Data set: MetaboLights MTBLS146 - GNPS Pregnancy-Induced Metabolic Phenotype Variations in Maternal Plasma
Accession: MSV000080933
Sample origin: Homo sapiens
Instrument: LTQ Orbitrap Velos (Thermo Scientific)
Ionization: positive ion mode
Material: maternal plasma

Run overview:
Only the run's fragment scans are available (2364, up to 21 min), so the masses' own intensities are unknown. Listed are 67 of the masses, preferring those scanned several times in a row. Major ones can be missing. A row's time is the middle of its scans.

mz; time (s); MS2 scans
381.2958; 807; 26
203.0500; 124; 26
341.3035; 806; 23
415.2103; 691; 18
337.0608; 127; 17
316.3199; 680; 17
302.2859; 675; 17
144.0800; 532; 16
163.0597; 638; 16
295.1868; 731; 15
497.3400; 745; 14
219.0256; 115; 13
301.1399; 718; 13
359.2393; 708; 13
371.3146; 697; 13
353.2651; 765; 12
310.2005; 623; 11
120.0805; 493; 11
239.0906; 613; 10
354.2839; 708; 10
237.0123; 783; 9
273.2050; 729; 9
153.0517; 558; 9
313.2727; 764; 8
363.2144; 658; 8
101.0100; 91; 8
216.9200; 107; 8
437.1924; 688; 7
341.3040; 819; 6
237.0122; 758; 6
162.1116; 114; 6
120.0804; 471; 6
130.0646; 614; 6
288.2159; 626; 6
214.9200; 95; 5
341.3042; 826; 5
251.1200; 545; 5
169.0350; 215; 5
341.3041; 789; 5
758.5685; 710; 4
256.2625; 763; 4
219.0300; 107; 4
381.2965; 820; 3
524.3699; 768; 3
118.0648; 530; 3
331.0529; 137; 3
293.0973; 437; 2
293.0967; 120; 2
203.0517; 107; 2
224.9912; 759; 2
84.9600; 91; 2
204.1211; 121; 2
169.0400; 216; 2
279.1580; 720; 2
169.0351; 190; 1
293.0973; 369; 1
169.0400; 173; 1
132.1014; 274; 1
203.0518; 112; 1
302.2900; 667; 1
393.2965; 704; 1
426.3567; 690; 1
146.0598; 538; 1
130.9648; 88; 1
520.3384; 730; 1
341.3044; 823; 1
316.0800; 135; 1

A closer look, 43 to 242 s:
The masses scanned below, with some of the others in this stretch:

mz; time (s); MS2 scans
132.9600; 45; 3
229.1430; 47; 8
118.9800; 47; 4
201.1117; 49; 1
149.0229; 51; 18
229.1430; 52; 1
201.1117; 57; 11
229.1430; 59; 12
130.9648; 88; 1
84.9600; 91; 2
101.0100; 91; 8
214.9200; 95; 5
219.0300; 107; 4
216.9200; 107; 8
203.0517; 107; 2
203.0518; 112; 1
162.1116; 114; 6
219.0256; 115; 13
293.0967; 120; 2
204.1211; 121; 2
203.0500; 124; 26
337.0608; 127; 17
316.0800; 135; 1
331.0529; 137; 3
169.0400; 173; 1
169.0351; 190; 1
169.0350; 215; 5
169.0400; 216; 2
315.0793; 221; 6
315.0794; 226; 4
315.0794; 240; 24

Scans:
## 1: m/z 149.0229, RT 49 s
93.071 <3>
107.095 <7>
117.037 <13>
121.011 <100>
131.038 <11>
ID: Tentative composition C8H5O3+. This scan alone may not settle the call. Some main peaks are unassigned, so the spectrum may be mixed.

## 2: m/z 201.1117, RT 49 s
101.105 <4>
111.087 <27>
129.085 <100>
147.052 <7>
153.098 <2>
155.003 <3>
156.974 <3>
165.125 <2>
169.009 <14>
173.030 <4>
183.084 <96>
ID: Tentative composition C10H17O4+. This scan alone may not settle the call. Some main peaks are unassigned, so the spectrum may be mixed.

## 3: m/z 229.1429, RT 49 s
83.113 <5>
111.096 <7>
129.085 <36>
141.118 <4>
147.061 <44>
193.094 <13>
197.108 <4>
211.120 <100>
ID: Tentative composition C12H21O4+. This scan alone may not settle the call. Some main peaks are unassigned, so the spectrum may be mixed.

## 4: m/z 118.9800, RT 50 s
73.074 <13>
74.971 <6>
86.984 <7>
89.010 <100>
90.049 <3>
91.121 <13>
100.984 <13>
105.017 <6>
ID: Reads as inorganic or metal-containing ion. This scan alone may not settle the call. (p = 0.78)

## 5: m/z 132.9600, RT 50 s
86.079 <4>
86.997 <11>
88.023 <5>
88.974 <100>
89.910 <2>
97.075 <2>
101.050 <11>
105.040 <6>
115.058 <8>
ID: Reads as inorganic or metal-containing ion. This scan alone may not settle the call. (p = 0.78)

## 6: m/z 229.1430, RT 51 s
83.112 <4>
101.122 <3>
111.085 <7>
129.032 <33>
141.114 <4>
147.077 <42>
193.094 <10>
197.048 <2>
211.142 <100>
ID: Tentative composition C12H21O4+. This scan alone may not settle the call. Some main peaks are unassigned, so the spectrum may be mixed.

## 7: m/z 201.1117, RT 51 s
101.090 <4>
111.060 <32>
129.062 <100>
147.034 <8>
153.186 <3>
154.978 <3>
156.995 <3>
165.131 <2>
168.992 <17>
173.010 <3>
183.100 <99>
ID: Tentative composition C10H17O4+. This scan alone may not settle the call. Some main peaks are unassigned, so the spectrum may be mixed.

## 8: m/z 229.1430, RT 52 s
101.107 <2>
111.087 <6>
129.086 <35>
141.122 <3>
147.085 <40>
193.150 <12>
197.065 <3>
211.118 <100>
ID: Tentative composition C12H21O4+. This scan alone may not settle the call. Some main peaks are unassigned, so the spectrum may be mixed.

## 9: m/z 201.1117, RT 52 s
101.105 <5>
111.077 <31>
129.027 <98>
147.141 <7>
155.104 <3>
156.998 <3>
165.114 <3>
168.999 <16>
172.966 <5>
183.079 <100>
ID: Tentative composition C10H17O4+. This scan alone may not settle the call. Some main peaks are unassigned, so the spectrum may be mixed.

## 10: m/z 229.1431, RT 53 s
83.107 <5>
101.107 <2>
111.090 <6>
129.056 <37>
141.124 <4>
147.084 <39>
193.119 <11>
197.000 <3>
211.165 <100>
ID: Tentative composition C12H21O4+. This scan alone may not settle the call. Some main peaks are unassigned, so the spectrum may be mixed.

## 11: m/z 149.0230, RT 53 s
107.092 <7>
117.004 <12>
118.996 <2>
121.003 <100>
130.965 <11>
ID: Tentative composition C8H5O3+. This scan alone may not settle the call. Some main peaks are unassigned, so the spectrum may be mixed.

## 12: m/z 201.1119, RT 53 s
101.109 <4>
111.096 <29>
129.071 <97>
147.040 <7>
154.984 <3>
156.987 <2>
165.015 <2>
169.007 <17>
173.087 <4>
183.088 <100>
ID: Tentative composition C10H17O4+. This scan alone may not settle the call. Some main peaks are unassigned, so the spectrum may be mixed.

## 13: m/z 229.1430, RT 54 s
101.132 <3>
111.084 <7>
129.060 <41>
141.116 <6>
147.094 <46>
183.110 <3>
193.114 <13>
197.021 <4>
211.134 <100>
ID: Tentative composition C12H21O4+. This scan alone may not settle the call. (p = 0.72).
Peak assignments: 211.134 C12H19O3+

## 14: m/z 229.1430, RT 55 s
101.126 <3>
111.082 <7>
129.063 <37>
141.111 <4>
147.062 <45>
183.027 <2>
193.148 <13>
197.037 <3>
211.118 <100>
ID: The ion is C12H21O4+. This scan alone may not settle the call. Some main peaks are unassigned, so the spectrum may be mixed.

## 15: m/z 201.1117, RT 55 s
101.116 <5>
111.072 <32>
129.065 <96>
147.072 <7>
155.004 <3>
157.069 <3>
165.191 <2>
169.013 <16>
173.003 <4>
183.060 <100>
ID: Tentative composition C10H17O4+. This scan alone may not settle the call. Some main peaks are unassigned, so the spectrum may be mixed.

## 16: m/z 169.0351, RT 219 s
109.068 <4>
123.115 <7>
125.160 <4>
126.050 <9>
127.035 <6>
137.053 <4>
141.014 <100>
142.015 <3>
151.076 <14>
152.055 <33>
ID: Tentative composition C5H5N4O3+. This scan alone may not settle the call. Some main peaks are unassigned, so the spectrum may be mixed.

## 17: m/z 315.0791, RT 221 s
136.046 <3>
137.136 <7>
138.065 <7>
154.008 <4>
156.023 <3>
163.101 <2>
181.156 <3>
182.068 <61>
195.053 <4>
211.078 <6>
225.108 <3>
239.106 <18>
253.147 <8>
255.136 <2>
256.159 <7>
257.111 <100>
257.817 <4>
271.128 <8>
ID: Tentative composition C10H16N2NaO8+. This scan alone may not settle the call. Some main peaks are unassigned, so the spectrum may be mixed.

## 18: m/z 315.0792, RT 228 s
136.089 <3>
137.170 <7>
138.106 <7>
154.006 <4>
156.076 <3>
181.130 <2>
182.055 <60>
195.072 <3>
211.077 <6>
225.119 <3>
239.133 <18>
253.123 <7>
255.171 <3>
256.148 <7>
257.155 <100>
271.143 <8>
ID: The ion is C10H16N2NaO8+. This scan alone may not settle the call. Some main peaks are unassigned, so the spectrum may be mixed.

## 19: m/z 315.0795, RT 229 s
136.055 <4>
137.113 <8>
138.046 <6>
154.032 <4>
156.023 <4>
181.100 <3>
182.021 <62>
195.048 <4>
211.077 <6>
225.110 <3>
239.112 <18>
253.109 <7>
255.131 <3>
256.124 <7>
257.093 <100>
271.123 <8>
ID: Tentative composition C10H16N2NaO8+. This scan alone may not settle the call. Some main peaks are unassigned, so the spectrum may be mixed.

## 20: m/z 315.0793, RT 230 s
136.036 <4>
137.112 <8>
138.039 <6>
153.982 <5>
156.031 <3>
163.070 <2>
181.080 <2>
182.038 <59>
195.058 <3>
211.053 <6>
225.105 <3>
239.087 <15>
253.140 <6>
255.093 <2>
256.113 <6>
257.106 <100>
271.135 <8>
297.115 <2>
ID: Tentative composition C10H16N2NaO8+. This scan alone may not settle the call. Some main peaks are unassigned, so the spectrum may be mixed.

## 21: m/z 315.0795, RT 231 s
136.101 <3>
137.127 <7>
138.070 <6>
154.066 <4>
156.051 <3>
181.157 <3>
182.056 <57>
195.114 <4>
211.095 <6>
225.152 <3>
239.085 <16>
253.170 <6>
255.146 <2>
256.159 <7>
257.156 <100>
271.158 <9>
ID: The ion is C10H16N2NaO8+. This scan alone may not settle the call. Some main peaks are unassigned, so the spectrum may be mixed.

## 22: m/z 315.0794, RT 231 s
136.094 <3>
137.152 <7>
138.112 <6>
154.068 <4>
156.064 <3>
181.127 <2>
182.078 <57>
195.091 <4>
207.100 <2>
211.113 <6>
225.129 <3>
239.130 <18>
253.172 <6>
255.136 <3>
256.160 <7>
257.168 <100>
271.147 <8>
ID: The ion is C10H16N2NaO8+. This scan alone may not settle the call. Some main peaks are unassigned, so the spectrum may be mixed.

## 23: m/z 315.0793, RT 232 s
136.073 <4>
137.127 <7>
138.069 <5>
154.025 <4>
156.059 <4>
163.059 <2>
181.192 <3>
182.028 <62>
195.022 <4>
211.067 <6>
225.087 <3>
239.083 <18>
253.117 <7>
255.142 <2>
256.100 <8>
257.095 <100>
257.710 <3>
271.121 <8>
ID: Tentative composition C10H16N2NaO8+. This scan alone may not settle the call. Some main peaks are unassigned, so the spectrum may be mixed.

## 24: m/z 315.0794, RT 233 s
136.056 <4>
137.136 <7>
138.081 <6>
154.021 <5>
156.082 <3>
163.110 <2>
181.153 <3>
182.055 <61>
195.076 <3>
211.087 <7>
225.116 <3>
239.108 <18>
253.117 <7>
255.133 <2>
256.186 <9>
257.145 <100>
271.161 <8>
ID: The ion is C10H16N2NaO8+. This scan alone may not settle the call. Some main peaks are unassigned, so the spectrum may be mixed.

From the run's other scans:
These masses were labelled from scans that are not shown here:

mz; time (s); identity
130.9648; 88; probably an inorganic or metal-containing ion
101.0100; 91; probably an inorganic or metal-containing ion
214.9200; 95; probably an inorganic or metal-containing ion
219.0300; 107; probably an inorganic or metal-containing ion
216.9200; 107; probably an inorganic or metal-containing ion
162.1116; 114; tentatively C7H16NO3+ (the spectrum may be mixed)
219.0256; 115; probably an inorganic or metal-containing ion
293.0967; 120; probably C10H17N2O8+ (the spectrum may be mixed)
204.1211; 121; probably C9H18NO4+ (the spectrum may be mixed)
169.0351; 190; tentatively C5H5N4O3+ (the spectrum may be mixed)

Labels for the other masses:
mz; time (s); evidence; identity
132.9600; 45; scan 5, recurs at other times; probably an inorganic or metal-containing ion (perhaps background, or a peak's tail)
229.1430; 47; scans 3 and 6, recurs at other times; tentatively C12H21O4+ (the spectrum may be mixed) (perhaps background, or a peak's tail)
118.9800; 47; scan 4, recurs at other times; probably an inorganic or metal-containing ion (perhaps background, or a peak's tail)
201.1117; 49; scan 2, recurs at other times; tentatively C10H17O4+ (the spectrum may be mixed) (perhaps background, or a peak's tail)
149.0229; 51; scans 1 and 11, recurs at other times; tentatively C8H5O3+ (the spectrum may be mixed) (perhaps background, or a peak's tail)
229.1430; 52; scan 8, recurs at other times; tentatively C12H21O4+ (the spectrum may be mixed) (perhaps background, or a peak's tail)
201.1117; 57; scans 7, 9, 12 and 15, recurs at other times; tentatively C10H17O4+ (the spectrum may be mixed) (perhaps background, or a peak's tail)
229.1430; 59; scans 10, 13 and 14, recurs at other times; tentatively C12H21O4+ (the spectrum may be mixed) (perhaps background, or a peak's tail)
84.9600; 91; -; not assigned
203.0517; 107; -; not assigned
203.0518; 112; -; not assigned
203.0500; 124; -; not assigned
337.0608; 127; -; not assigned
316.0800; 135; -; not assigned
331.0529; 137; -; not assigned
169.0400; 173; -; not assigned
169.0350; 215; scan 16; tentatively C5H5N4O3+ (the spectrum may be mixed)
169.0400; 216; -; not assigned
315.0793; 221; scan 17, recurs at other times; tentatively C10H16N2NaO8+ (the spectrum may be mixed) (perhaps background, or a peak's tail)
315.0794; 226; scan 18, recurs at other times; probably C10H16N2NaO8+ (the spectrum may be mixed) (perhaps background, or a peak's tail)
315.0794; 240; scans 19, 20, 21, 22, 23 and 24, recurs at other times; tentatively C10H16N2NaO8+ (the spectrum may be mixed) (perhaps background, or a peak's tail)